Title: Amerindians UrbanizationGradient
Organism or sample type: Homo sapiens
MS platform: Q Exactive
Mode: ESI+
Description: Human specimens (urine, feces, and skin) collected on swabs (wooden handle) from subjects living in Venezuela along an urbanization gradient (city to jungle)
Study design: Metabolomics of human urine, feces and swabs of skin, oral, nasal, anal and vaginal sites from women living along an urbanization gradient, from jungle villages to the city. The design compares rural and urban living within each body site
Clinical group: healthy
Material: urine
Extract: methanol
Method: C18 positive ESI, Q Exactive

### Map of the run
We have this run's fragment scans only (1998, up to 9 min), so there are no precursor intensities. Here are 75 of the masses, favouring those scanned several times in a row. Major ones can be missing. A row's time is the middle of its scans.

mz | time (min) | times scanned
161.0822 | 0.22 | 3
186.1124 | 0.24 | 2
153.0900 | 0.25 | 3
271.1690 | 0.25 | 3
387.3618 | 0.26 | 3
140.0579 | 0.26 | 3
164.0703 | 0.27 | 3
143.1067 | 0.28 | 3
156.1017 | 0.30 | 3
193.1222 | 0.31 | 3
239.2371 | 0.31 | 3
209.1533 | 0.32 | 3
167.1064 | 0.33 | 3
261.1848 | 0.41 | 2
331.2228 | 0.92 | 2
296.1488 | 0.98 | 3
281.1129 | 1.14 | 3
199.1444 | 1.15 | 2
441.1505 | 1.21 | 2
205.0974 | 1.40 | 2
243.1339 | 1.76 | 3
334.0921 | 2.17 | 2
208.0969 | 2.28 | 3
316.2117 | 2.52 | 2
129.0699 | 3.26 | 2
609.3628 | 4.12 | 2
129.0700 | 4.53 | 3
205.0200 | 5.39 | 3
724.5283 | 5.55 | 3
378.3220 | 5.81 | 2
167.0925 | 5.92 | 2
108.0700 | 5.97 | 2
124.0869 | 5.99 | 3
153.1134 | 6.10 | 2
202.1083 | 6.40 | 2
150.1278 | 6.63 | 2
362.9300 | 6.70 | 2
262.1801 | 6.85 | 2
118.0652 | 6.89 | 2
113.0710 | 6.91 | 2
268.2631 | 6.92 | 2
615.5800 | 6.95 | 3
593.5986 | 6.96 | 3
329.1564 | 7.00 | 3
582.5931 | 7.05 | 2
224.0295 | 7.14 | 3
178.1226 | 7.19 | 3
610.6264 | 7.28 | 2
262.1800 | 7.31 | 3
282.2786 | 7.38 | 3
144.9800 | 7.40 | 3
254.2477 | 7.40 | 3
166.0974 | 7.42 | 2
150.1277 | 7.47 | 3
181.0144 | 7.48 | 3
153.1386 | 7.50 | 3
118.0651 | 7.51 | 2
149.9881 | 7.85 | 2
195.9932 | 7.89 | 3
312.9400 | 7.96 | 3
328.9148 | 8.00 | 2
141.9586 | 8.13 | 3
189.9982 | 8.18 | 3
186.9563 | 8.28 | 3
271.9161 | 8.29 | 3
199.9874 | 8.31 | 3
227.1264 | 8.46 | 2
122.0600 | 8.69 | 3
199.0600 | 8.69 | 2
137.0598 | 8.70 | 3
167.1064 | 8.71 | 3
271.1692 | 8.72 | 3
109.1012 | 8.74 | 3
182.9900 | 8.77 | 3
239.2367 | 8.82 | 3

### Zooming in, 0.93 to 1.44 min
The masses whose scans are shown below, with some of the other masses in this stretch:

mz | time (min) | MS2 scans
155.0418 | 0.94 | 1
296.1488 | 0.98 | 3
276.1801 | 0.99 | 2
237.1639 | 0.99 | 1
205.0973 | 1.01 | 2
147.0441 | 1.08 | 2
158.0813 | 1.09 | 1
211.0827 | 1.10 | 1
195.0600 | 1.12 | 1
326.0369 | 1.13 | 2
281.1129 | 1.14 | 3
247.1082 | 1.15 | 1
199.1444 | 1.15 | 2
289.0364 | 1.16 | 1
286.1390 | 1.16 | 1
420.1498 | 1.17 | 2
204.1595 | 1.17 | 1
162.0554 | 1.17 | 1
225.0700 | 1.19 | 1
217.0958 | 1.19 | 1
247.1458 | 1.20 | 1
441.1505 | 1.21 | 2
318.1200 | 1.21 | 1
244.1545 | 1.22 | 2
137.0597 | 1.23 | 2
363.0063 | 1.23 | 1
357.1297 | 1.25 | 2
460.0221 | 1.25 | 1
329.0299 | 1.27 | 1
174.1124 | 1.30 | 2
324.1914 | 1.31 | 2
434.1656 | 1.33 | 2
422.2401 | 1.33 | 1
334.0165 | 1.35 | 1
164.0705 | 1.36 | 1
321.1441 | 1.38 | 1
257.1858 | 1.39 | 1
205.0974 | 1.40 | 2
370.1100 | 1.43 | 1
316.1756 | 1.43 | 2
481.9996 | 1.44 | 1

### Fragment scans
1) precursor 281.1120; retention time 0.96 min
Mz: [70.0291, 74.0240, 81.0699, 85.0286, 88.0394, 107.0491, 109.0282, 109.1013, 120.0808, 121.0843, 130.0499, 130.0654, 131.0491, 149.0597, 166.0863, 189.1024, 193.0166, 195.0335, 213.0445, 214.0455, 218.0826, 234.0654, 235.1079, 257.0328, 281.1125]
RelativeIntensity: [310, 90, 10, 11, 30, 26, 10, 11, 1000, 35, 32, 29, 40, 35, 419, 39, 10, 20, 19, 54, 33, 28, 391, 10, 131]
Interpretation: [M+H]+ of C13H16N2O5; best candidate, uncertain: beta-aspartyl-phenylalanine, NC(CC(=O)NC(Cc1ccccc1)C(=O)O)C(=O)O.
Fragment ions:
70.0291 C3H4NO+
74.0240 C2H4NO2+
120.0808 C8H10N+
166.0863 C9H12NO2+
235.1079 C12H15N2O3+
281.1125 precursor
Structure candidates for C13H16N2O5 [M+H]+, most likely first:
0.62 beta-aspartyl-phenylalanine, NC(CC(=O)NC(Cc1ccccc1)C(=O)O)C(=O)O
0.05 Asp-Phe, NC(CC(=O)O)C(=O)NC(Cc1ccccc1)C(=O)O
0.33 none of these

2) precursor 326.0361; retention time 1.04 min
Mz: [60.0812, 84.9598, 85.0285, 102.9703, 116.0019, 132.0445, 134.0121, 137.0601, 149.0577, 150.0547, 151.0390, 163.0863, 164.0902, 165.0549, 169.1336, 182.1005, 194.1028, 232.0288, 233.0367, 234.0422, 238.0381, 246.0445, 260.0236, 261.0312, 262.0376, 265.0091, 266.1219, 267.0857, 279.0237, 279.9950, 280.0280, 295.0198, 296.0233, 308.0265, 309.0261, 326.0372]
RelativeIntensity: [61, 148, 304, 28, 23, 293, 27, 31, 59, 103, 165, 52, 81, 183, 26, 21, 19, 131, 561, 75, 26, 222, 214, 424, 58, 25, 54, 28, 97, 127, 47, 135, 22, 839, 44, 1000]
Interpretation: [M+H]+ of C11H11N5O3S2, probably Urothion, CSc1c(C(O)CO)sc2nc3nc(N)[nH]c(=O)c3nc12.
Fragment ions:
85.0285 C4H5O2+
132.0445 C8H6NO+
150.0547 C8H8NO2+
151.0390 C8H7O3+
163.0863 C9H11N2O+
232.0288 C9H6N5OS+
233.0367 C9H7N5OS+•
246.0445 C10H8N5OS+
260.0236 C10H6N5O2S+
261.0312 C10H7N5O2S+•
279.0237 C10H9N5OS2+•
279.9950 C9H6N5O2S2+
295.0198 C10H9N5O2S2+•
308.0265 C11H10N5O2S2+
326.0372 precursor
Structure candidates for C11H11N5O3S2 [M+H]+, most likely first:
0.74 Urothion, CSc1c(C(O)CO)sc2nc3nc(N)[nH]c(=O)c3nc12
0.26 none of these

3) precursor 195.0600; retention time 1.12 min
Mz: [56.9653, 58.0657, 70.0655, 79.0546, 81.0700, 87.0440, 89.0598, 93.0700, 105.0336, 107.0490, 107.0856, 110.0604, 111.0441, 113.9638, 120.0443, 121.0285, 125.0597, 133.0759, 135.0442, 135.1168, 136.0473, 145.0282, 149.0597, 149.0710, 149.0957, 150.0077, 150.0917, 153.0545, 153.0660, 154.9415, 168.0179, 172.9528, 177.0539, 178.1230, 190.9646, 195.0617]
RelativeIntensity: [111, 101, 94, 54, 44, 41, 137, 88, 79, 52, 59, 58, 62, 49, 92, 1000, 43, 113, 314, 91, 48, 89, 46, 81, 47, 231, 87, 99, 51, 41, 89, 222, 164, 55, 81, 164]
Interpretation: Fragments with one fitting formula: 133.0759 C8H9N2+, 110.0604 C6H8NO+, 107.0856 C8H11+, 93.0700 C7H9+, 79.0546 C6H7+, 70.0655 C4H8N+. Formula: undetermined. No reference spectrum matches.

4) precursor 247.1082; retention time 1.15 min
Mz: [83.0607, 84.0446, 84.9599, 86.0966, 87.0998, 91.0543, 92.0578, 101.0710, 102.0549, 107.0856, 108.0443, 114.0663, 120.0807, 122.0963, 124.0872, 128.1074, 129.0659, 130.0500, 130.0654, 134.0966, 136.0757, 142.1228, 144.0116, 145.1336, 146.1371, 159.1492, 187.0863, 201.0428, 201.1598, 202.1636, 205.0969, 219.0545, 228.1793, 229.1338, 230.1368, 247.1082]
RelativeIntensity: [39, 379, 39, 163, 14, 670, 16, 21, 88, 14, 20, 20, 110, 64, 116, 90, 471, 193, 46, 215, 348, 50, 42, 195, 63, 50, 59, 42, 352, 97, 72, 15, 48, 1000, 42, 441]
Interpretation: Composition C13H15N2O3+; not identified further.
Fragment ions:
84.0446 C4H6NO+
91.0543 C7H7+
102.0549 C4H8NO2+
120.0807 C8H10N+
122.0963 C8H12N+
129.0659 C5H9N2O2+
130.0500 C5H8NO3+
130.0654 C9H8N+
134.0966 C9H12N+
136.0757 C8H10NO+
187.0863 C11H11N2O+
205.0969 C11H13N2O2+
247.1082 precursor

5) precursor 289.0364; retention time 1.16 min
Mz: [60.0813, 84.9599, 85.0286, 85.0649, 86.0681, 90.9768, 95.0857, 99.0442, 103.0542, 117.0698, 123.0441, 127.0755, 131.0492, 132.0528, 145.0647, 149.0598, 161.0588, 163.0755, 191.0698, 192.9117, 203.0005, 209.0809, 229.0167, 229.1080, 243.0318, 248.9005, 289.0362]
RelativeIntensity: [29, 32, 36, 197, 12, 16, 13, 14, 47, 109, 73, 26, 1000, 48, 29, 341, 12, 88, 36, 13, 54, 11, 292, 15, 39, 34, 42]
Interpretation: Likely formula C11H12O7S ([M+H]+, ion C11H13O7S+).
Fragment ions:
85.0649 C5H9O+
103.0542 C8H7+
117.0698 C9H9+
123.0441 C7H7O2+
131.0492 C9H7O+
149.0598 C9H9O2+
163.0755 C10H11O2+
203.0005 C7H7O5S+
229.0167 C9H9O5S+
289.0362 precursor
Structure candidates, most likely first:
0.05 O=C1CCC(Cc2ccc(O)c(OS(=O)(=O)O)c2)O1 as [M+H]+
0.03 O=C1CCC(Cc2ccc(OS(=O)(=O)O)c(O)c2)O1 as [M+H]+
0.03 4-hydroxy-5-(4-hydroxy-3-sulfooxyphenyl)pentanoic acid, O=C(O)CCC(O)Cc1ccc(O)c(OS(=O)(=O)O)c1 as [M+H-H2O]+
0.89 none of these

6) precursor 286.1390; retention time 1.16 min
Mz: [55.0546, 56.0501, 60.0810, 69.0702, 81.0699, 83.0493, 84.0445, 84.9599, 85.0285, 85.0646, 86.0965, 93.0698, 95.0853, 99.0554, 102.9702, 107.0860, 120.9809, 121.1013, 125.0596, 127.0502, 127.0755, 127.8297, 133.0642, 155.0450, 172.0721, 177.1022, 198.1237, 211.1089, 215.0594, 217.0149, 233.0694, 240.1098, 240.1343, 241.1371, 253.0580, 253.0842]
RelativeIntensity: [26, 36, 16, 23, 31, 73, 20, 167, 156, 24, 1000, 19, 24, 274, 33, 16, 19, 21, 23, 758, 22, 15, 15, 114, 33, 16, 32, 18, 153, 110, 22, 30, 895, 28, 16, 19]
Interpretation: Likely formula C12H19N3O5 ([M+H]+, ion C12H20N3O5+).
Fragment ions:
83.0493 C5H7O+
85.0285 C4H5O2+
86.0965 C5H12N+
99.0554 C4H7N2O+
127.0502 C5H7N2O2+
155.0450 C6H7N2O3+
240.1343 C11H18N3O3+

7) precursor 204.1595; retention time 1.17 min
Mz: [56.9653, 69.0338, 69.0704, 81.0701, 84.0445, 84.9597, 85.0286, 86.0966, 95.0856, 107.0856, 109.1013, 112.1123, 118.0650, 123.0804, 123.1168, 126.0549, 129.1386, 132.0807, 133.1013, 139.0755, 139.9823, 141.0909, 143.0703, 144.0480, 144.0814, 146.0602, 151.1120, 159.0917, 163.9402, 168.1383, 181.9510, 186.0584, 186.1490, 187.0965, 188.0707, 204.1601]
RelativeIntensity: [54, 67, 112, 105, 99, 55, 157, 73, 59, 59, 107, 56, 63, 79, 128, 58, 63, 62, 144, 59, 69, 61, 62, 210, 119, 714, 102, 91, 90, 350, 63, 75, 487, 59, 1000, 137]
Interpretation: Ion formula probably C10H22NO3+. Some main peaks are unassigned, so the spectrum may be mixed.

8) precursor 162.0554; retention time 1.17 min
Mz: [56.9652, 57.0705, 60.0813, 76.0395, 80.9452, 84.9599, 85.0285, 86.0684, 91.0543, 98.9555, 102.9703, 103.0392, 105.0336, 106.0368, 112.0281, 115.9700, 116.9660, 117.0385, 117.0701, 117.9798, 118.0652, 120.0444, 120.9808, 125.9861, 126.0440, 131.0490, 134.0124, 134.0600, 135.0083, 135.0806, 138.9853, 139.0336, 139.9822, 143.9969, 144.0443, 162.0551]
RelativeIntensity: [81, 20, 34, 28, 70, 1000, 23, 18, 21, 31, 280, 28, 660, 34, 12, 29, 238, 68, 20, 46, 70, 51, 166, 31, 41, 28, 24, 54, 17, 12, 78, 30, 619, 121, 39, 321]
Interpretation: Ion formula probably C9H8NO2+. Some main peaks are unassigned, so the spectrum may be mixed.

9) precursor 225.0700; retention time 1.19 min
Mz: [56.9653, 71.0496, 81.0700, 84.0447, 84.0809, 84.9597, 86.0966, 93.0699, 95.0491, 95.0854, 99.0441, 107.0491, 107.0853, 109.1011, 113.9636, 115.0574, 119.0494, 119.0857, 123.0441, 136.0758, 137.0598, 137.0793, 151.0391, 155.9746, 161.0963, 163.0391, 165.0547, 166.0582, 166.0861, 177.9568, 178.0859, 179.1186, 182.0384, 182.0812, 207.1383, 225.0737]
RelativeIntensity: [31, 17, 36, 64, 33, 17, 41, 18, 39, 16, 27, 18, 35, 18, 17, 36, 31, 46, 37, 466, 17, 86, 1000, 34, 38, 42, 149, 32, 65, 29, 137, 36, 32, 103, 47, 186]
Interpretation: Fragments with one fitting formula: 136.0758 C8H10NO+, 84.0447 C4H6NO+. Possible markers: 136.0758 (tyrosine immonium). Formula: undetermined. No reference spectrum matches.

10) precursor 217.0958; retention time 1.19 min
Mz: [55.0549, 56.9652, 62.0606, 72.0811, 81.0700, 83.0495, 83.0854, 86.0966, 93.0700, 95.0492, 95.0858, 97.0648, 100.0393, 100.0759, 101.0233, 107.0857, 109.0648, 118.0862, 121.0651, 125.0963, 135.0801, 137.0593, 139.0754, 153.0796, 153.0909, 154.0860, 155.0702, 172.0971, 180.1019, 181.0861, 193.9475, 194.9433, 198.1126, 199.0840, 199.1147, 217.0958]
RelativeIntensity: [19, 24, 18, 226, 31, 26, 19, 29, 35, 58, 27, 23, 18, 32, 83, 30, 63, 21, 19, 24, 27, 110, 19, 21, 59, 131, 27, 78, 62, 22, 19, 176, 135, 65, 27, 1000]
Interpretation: Fragments with one fitting formula: 172.0971 C8H14NO3+, 125.0963 C8H13O+, 121.0651 C8H9O+, 107.0857 C8H11+, 100.0759 C5H10NO+, 100.0393 C4H6NO2+, 97.0648 C6H9O+, 95.0858 C7H11+, 95.0492 C6H7O+, 93.0700 C7H9+, 86.0966 C5H12N+, 83.0854 C6H11+, 83.0495 C5H7O+, 81.0700 C6H9+, 72.0811 C4H10N+, 62.0606 C2H8NO+, 55.0549 C4H7+. Formula: undetermined. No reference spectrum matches.

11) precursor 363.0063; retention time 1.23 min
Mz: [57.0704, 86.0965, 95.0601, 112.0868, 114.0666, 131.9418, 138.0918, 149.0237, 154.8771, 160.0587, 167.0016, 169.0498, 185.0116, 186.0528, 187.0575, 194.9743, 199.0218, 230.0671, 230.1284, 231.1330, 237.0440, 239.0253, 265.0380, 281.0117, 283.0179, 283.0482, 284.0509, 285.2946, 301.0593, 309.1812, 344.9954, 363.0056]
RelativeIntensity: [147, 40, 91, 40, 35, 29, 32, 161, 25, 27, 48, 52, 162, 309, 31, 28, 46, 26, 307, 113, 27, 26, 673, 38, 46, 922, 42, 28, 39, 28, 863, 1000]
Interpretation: Mass differences fit H2O to 344.9954. Fragments with one fitting formula: 95.0601 C5H7N2+, 57.0704 C4H9+. Formula: undetermined. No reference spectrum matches.

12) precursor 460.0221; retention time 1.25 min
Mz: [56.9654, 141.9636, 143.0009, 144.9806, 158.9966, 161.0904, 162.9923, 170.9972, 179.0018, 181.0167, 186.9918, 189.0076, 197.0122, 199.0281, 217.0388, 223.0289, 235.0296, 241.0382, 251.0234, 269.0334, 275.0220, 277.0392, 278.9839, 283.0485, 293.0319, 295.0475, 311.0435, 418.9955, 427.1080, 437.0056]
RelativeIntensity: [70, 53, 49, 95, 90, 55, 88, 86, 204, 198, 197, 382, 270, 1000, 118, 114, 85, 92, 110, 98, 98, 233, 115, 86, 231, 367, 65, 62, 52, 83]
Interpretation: Formula: undetermined. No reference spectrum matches.

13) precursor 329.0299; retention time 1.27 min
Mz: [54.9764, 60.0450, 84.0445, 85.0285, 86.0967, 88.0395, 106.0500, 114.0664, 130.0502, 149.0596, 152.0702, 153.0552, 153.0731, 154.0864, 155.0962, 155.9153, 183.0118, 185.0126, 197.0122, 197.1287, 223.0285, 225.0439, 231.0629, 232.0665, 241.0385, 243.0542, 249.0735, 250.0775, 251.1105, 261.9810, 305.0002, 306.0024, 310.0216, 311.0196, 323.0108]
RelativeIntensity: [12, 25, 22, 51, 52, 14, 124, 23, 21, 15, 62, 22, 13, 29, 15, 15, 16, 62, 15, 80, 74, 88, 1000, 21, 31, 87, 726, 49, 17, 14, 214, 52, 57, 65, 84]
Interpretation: Ion formula probably C11H14NaO8S+.
Fragment ions:
85.0285 C4H5O2+
225.0439 C7H13O6S+
231.0629 C11H12NaO4+
249.0735 C11H14NaO5+
311.0196 C11H12NaO7S+

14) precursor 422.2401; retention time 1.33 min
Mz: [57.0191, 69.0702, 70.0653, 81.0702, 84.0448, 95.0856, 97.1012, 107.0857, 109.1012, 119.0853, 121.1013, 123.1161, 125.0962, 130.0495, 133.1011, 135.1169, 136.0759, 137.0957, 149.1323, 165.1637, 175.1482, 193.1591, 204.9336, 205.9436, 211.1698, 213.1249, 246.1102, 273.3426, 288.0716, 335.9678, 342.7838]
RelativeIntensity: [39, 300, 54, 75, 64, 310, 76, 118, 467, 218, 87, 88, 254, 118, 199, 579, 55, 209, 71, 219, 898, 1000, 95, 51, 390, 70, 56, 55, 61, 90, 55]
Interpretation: Likely formula C19H32O9 ([M+NH4]+, ion C19H36NO9+).
Fragment ions:
69.0702 C5H9+
81.0702 C6H9+
95.0856 C7H11+
97.1012 C7H13+
107.0857 C8H11+
109.1012 C8H13+
119.0853 C9H11+
121.1013 C9H13+
123.1161 C9H15+
125.0962 C8H13O+
133.1011 C10H13+
135.1169 C10H15+
137.0957 C9H13O+
149.1323 C11H17+
165.1637 C12H21+
175.1482 C13H19+
193.1591 C13H21O+
211.1698 C13H23O2+

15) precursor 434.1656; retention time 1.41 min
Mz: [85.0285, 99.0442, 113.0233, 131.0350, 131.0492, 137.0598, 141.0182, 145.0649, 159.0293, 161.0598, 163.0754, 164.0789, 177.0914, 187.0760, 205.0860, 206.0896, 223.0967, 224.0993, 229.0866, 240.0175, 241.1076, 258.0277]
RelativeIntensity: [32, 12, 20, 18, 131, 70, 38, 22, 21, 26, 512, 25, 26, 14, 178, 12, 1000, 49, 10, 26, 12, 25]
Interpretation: Likely formula C18H24O11 ([M+NH4]+, ion C18H28NO11+).
Fragment ions:
131.0492 C9H7O+
137.0598 C8H9O2+
163.0754 C10H11O2+
205.0860 C12H13O3+
223.0967 C12H15O4+

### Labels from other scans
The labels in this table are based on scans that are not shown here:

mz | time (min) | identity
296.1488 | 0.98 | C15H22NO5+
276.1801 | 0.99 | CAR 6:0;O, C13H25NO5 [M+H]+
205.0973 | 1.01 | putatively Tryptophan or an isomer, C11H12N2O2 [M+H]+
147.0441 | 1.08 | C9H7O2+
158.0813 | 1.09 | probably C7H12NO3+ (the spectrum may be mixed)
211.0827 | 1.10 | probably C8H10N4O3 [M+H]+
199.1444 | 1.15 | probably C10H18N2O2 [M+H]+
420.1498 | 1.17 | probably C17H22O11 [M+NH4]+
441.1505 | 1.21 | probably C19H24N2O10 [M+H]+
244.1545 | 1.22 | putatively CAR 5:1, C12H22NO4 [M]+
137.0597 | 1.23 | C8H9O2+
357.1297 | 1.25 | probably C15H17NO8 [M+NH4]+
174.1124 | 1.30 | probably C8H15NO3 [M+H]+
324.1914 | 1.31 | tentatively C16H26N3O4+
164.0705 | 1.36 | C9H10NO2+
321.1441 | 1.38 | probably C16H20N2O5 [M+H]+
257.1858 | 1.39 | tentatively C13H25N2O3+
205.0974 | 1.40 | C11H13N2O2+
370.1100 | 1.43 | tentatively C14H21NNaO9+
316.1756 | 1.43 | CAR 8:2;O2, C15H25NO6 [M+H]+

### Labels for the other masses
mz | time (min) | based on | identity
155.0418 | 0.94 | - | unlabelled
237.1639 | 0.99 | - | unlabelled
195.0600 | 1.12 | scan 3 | unlabelled
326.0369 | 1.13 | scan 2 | likely Urothion, C11H11N5O3S2 [M+H]+
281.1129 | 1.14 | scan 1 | tentatively beta-aspartyl-phenylalanine, C13H16N2O5 [M+H]+
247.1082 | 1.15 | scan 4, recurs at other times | C13H15N2O3+ (perhaps background, or a peak's tail)
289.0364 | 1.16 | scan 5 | probably C11H12O7S [M+H]+
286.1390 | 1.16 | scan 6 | probably C12H19N3O5 [M+H]+
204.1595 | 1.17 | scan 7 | tentatively C10H22NO3+ (the spectrum may be mixed)
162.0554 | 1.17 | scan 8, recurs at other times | tentatively C9H8NO2+ (the spectrum may be mixed) (perhaps background, or a peak's tail)
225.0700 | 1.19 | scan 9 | unlabelled
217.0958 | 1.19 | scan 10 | unlabelled
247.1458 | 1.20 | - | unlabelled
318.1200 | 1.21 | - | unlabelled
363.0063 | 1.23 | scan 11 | unlabelled
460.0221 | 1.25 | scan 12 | unlabelled
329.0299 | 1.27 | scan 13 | tentatively C11H14NaO8S+
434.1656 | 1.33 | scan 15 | probably C18H24O11 [M+NH4]+
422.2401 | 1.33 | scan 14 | probably C19H32O9 [M+NH4]+
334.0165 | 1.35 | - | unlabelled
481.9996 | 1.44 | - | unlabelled